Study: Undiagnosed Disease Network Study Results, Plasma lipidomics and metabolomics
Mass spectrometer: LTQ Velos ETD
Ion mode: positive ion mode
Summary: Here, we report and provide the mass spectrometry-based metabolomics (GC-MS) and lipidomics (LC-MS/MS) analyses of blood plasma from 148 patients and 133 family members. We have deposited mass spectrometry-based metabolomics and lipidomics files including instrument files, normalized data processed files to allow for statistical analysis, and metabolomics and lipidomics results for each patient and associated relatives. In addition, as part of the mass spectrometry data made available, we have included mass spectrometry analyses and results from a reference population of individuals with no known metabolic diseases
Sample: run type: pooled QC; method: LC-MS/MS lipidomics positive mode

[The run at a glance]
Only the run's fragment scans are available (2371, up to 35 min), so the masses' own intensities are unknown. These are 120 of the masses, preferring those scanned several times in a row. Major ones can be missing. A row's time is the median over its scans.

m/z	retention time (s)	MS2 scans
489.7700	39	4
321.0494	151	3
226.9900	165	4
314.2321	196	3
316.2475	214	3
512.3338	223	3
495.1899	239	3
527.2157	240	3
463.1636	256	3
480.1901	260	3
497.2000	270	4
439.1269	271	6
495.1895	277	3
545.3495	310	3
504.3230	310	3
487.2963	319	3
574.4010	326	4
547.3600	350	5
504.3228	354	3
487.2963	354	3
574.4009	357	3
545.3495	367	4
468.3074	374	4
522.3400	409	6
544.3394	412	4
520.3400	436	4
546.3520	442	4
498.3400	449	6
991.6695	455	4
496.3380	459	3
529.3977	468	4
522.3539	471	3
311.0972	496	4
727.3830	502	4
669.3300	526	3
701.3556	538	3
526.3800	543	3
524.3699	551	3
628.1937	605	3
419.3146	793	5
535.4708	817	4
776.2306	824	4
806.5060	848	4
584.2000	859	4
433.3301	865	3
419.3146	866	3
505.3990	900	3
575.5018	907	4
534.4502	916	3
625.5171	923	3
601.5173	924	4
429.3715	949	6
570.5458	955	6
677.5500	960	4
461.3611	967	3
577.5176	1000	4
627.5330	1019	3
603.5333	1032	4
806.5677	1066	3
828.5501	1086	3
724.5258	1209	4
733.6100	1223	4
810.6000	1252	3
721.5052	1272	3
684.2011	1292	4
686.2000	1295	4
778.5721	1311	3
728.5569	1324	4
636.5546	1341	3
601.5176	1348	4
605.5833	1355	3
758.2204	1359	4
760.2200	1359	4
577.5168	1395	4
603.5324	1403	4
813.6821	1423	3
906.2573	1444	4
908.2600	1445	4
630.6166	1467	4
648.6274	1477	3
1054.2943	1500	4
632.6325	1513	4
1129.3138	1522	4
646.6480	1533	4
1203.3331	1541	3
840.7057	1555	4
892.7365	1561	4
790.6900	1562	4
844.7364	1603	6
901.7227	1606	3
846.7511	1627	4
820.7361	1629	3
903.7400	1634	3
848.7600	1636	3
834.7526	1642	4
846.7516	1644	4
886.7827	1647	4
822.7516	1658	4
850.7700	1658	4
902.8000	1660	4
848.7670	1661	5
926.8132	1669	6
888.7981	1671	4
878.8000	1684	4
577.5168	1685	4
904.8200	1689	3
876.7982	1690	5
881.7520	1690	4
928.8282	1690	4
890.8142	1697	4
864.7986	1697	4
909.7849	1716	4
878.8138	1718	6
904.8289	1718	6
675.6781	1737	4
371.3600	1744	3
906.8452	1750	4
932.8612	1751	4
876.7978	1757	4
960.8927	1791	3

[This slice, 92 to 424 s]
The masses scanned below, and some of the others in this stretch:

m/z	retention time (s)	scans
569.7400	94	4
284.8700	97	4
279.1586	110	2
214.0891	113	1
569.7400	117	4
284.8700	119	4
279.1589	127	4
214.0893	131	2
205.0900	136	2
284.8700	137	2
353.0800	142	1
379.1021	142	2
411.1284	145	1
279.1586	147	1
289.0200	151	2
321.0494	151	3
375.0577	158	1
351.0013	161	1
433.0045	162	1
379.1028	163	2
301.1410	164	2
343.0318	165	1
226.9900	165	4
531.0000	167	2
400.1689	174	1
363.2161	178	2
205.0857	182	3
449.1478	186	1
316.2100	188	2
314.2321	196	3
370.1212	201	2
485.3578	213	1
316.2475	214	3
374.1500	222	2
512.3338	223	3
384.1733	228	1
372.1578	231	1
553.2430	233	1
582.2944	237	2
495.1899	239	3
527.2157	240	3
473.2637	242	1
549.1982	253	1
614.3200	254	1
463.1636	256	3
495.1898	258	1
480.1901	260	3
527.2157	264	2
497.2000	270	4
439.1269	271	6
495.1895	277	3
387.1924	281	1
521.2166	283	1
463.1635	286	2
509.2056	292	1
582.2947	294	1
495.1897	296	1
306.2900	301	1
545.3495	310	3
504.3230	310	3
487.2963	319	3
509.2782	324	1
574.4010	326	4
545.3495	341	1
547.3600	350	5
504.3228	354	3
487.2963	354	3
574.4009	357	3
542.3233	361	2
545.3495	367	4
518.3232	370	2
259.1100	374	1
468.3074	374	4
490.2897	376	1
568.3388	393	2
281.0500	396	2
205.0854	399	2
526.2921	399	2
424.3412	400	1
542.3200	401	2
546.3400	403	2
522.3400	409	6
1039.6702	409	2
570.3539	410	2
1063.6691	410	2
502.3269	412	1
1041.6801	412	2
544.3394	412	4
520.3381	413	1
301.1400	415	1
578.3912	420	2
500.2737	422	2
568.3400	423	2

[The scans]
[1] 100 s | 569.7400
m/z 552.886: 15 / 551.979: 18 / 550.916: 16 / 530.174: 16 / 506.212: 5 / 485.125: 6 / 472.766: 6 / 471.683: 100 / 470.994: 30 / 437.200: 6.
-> Likely inorganic or metal-containing ion. This scan alone may not settle the call.

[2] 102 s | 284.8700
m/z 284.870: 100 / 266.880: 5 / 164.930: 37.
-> Likely inorganic or metal-containing ion.

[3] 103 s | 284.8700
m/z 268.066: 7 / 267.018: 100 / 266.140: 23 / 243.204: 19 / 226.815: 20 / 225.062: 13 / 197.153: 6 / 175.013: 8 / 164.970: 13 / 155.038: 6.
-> Likely inorganic or metal-containing ion. This scan alone may not settle the call.

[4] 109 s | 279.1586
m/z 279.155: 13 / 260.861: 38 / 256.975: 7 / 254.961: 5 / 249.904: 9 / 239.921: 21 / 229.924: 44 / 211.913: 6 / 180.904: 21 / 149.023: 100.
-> [M+H]+ of C16H22O4; a weak lead is Dibutyl phthalate, CCCCOC(=O)c1ccccc1C(=O)OCCCC or something close to it.

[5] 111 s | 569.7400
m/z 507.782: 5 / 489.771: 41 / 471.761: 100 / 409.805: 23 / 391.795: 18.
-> Likely inorganic or metal-containing ion.

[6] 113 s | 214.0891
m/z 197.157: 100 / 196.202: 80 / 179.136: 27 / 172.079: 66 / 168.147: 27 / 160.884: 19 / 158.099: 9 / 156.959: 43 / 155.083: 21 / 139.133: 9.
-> Tentative composition C10H16NO2S+. This scan alone may not settle the call. Some main peaks are unassigned, so the spectrum may be mixed.

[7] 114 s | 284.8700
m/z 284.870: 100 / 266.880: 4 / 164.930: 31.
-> Likely inorganic or metal-containing ion.

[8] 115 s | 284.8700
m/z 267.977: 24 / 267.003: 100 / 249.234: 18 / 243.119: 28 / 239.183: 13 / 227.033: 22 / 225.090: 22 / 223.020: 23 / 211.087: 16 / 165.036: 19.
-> Likely inorganic or metal-containing ion. This scan alone may not settle the call.

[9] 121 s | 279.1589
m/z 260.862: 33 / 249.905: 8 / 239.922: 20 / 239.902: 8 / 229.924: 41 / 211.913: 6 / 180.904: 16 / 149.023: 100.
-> [M+H]+ of C16H22O4; a weak lead is Dibutyl phthalate, CCCCOC(=O)c1ccccc1C(=O)OCCCC or something close to it.

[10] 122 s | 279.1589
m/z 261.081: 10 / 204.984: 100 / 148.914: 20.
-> Tentative composition C16H23O4+. This scan alone may not settle the call. Some main peaks are unassigned, so the spectrum may be mixed.

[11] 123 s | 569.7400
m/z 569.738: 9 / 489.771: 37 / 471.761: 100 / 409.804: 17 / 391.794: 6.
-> Likely inorganic or metal-containing ion.

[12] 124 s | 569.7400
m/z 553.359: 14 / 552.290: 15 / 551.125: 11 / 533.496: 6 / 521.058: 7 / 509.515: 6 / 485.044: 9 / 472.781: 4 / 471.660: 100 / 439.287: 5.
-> Likely inorganic or metal-containing ion. This scan alone may not settle the call.

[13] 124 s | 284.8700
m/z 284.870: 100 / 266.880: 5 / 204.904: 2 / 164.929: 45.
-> Likely inorganic or metal-containing ion.

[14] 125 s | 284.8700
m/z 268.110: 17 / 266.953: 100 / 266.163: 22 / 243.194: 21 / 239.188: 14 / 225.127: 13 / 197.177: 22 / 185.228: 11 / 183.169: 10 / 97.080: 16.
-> Likely inorganic or metal-containing ion. This scan alone may not settle the call.

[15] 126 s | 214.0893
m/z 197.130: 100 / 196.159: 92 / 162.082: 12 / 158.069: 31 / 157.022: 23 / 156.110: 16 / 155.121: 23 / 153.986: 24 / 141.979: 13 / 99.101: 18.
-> Tentative composition C10H16NO2S+. This scan alone may not settle the call. Some main peaks are unassigned, so the spectrum may be mixed.

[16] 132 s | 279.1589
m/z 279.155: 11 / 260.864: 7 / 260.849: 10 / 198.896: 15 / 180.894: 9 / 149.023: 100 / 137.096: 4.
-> Ion C16H23O4+, likely [M+H]+ of C16H22O4; structure open. Class: Benzene and substituted derivatives.
Peaks:
149.023 C8H5O3+
137.096 C9H13O+
Candidates for C16H22O4 [M+H]+, with the chance of each:
0.09 Dibutyl phthalate, CCCCOC(=O)c1ccccc1C(=O)OCCCC
0.04 Diisobutyl phthalate, CC(C)COC(=O)c1ccccc1C(=O)OCC(C)C
0.04 Octyl hydrogen phthalate, CCCCCCCCOC(=O)c1ccccc1C(=O)O
0.83 not listed

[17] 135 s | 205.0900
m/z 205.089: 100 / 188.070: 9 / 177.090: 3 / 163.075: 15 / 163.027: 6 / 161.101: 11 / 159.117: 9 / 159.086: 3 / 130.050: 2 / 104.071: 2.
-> Mass differences fit CO2 to 161.101.

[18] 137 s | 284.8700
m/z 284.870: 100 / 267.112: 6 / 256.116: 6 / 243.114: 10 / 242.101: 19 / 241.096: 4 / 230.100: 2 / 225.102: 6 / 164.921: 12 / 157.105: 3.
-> Likely inorganic or metal-containing ion. This scan alone may not settle the call.

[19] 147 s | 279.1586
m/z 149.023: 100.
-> [M+H]+ of C16H22O4; a weak lead is Dibutyl phthalate, CCCCOC(=O)c1ccccc1C(=O)OCCCC or something close to it. Class: Benzene and substituted derivatives.
Peaks:
149.023 C8H5O3+

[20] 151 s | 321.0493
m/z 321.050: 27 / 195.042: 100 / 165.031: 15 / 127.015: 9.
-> Tentative formulas, best first: C8H19O9P2+ 0.80; C14H15ClNaO5+ 0.14. Top candidate: [M+H]+ of C8H18O9P2. Assuming C8H19O9P2+: peaks explained: 195.042 C6H12O5P+, 165.031 C5H10O4P+, 127.015 C2H8O4P+.

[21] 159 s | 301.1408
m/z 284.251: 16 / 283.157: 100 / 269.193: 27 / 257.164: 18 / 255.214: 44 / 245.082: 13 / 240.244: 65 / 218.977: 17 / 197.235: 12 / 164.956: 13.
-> Tentative composition C16H22NaO4+. This scan alone may not settle the call. Some main peaks are unassigned, so the spectrum may be mixed.

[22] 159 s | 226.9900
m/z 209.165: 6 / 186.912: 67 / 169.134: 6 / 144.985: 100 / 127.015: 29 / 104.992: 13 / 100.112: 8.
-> Likely inorganic or metal-containing ion.

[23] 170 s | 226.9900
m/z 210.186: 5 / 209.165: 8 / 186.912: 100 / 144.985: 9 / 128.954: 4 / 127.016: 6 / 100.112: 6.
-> Likely inorganic or metal-containing ion.

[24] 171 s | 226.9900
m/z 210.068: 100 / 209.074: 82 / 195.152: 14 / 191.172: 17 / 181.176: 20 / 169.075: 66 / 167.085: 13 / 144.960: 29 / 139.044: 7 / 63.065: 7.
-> Likely inorganic or metal-containing ion. This scan alone may not settle the call.

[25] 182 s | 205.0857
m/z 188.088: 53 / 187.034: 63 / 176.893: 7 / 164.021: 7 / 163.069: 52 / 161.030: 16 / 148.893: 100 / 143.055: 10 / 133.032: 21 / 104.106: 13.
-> Tentative composition C12H13O3+. This scan alone may not settle the call. Some main peaks are unassigned, so the spectrum may be mixed.

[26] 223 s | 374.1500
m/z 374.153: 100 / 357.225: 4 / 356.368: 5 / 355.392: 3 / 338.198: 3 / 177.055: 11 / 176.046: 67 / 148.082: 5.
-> Tentative composition C19H21FN3O4+.
Candidates for C19H20FN3O4 [M+H]+, with the chance of each:
0.11 O=C1NCC(C2CCOCC2)C(=O)N1Cc1cc2ccc(F)cc2[nH]c1=O
0.89 not listed

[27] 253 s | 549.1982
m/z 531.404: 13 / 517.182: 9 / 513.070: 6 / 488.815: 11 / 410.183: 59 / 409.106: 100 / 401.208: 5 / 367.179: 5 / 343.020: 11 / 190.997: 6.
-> Tentative composition C22H40NaO10P2+. Another ion of the same compound would help confirm this.

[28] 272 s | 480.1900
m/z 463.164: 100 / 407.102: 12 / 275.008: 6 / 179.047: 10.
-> Mass differences fit NH3 to 463.164. Tentative formulas, best first: C20H36NO8P2+ 0.50.

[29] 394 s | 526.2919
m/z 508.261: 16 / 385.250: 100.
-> Tentative composition C27H45NO7P+. This scan alone may not settle the call.
Peaks:
385.250 C21H38O4P+

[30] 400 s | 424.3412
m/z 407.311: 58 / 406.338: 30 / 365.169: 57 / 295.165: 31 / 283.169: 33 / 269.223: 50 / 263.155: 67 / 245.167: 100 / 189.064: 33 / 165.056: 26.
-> Tentative composition C25H46NO4+.

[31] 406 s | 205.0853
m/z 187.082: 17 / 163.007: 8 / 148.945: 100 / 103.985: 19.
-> Tentative composition C12H13O3+. This scan alone may not settle the call. Some main peaks are unassigned, so the spectrum may be mixed.

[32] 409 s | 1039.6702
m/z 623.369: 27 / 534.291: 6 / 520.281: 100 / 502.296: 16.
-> Tentative composition C52H101N2O14P2+. This scan alone may not settle the call. Some main peaks are unassigned, so the spectrum may be mixed.

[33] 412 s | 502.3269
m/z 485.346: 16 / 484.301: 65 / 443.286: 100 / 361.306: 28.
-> Tentative composition C26H49NO6P+. This scan alone may not settle the call.

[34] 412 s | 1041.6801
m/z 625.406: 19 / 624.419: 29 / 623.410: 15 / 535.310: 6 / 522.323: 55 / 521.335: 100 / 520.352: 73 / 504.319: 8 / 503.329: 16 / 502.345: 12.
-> Tentative composition C52H101N2O14P2+. What was isolated is the M+2 isotope of that ion.

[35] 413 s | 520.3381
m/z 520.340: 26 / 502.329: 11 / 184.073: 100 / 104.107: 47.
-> Fragments are those of a lysophosphatidylcholine. Mass fits LPC 18:2, C26H50NO7P, as [M+H]+.
Peaks:
520.340 C26H51NO7P+ precursor
502.329 C26H49NO6P+ (loss of H2O)
184.073 C5H15NO4P+
104.107 C5H14NO+

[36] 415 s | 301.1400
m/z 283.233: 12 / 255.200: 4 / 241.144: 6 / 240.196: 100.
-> Tentative composition C16H22NaO4+. This scan alone may not settle the call.

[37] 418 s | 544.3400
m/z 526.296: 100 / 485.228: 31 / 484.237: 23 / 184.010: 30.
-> Ion formula C28H51NO7P+; adduct and structure open. This scan alone may not settle the call. Some main peaks are unassigned, so the spectrum may be mixed.

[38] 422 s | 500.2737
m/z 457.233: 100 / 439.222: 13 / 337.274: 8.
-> Tentatively the lipid LPE 18:2 (C23H44NO7P, [M+Na]+).
Peaks:
457.233 C21H39NaO7P+ (loss of C2H5N)
439.222 C21H37NaO6P+ (loss of C2H7NO)
337.274 C21H37O3+

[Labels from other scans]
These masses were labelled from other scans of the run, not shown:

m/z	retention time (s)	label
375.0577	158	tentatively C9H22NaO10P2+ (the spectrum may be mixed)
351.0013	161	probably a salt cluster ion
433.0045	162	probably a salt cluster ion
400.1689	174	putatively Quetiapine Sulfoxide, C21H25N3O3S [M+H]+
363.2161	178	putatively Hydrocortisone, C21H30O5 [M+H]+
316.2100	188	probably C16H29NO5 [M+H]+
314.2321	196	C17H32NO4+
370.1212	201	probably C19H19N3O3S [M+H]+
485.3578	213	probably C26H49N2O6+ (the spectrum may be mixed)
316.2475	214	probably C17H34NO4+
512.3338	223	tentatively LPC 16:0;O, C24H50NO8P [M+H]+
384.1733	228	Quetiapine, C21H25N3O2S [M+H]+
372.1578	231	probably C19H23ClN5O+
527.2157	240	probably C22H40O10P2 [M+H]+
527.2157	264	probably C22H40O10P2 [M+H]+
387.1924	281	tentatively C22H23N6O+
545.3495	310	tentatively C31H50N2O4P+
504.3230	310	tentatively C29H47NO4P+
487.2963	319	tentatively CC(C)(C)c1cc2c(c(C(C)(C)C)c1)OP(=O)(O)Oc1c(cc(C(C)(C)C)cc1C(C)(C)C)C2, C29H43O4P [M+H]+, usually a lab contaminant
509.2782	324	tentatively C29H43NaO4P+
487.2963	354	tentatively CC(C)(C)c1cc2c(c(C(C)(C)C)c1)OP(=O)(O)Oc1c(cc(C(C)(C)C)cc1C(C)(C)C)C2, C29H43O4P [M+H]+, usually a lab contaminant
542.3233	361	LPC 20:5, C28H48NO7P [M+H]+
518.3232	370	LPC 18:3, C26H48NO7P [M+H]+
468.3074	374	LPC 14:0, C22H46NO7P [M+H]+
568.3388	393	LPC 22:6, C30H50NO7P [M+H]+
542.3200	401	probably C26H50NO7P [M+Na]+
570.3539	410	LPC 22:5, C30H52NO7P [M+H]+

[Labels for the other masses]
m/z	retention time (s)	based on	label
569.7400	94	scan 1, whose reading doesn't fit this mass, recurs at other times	unlabelled (perhaps background, or a peak's tail)
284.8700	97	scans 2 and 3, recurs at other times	probably an inorganic or metal-containing ion (perhaps background, or a peak's tail)
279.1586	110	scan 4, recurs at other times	tentatively Dibutyl phthalate or an isomer, C16H22O4 [M+H]+, usually a lab contaminant (perhaps background, or a peak's tail)
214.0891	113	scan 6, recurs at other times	tentatively C10H16NO2S+ (the spectrum may be mixed) (perhaps background, or a peak's tail)
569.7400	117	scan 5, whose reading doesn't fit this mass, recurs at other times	unlabelled (perhaps background, or a peak's tail)
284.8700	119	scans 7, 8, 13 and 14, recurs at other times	probably an inorganic or metal-containing ion (perhaps background, or a peak's tail)
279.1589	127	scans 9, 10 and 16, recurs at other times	tentatively Dibutyl phthalate or an isomer, C16H22O4 [M+H]+, usually a lab contaminant (perhaps background, or a peak's tail)
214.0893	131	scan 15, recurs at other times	tentatively C10H16NO2S+ (the spectrum may be mixed) (perhaps background, or a peak's tail)
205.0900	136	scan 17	unlabelled
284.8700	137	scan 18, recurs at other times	probably an inorganic or metal-containing ion (perhaps background, or a peak's tail)
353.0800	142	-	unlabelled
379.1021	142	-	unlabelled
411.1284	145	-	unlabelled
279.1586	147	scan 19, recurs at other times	tentatively Dibutyl phthalate or an isomer, C16H22O4 [M+H]+, usually a lab contaminant (perhaps background, or a peak's tail)
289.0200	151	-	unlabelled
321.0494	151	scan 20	unlabelled
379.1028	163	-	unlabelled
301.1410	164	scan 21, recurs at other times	tentatively C16H22NaO4+ (the spectrum may be mixed) (perhaps background, or a peak's tail)
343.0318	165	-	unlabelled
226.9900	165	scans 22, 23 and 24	probably an inorganic or metal-containing ion
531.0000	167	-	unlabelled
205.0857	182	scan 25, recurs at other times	tentatively C12H13O3+ (the spectrum may be mixed) (perhaps background, or a peak's tail)
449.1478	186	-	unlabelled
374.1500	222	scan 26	tentatively C19H21FN3O4+
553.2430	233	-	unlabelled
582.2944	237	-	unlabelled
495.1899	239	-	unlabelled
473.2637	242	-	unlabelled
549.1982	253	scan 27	tentatively C22H40NaO10P2+
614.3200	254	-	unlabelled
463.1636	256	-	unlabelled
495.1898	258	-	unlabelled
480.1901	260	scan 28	unlabelled
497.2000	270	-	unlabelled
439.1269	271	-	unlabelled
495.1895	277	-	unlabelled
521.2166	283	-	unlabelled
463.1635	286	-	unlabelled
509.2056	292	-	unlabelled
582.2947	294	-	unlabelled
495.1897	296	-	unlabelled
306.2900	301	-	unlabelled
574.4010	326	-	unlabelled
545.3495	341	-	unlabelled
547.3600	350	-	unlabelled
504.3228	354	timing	probably [M+NH4]+ of the molecule that gives 487.2963 (C29H43O4P), usually a lab contaminant
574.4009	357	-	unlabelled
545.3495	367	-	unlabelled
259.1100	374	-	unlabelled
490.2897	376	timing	probably [M+Na]+ of the molecule that gives 468.3074 (LPC 14:0)
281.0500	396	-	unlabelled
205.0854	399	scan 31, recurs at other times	tentatively C12H13O3+ (the spectrum may be mixed) (perhaps background, or a peak's tail)
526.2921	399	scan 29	tentatively C27H45NO7P+
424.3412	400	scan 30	tentatively C25H46NO4+
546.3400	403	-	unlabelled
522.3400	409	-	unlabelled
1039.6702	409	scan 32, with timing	probably [2M+H]+ of the molecule that gives 520.3381 (LPC 18:2)
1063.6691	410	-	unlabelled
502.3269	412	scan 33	tentatively C26H49NO6P+
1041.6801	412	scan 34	perhaps an isotope peak of C52H101N2O14P2+
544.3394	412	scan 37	probably C28H51NO7P+ (the spectrum may be mixed)
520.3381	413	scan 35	LPC 18:2, C26H50NO7P [M+H]+
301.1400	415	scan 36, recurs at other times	tentatively C16H22NaO4+ (perhaps background, or a peak's tail)
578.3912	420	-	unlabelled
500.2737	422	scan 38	tentatively LPE 18:2, C23H44NO7P [M+Na]+
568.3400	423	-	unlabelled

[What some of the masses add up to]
- At 354 s, 2 masses probably come from one molecule, tentatively CC(C)(C)c1cc2c(c(C(C)(C)C)c1)OP(=O)(O)Oc1c(cc(C(C)(C)C)cc1C(C)(C)C)C2 (C29H43O4P), usually a lab contaminant: 487.2963 [M+H]+ and 504.3228 [M+NH4]+.
- At 374 s, 2 masses probably come from one molecule, LPC 14:0 (C22H46NO7P): 468.3074 [M+H]+ and 490.2897 [M+Na]+.
- At 413 s, 2 masses probably come from one molecule, LPC 18:2 (C26H50NO7P): 520.3381 [M+H]+ and 1039.6702 [2M+H]+.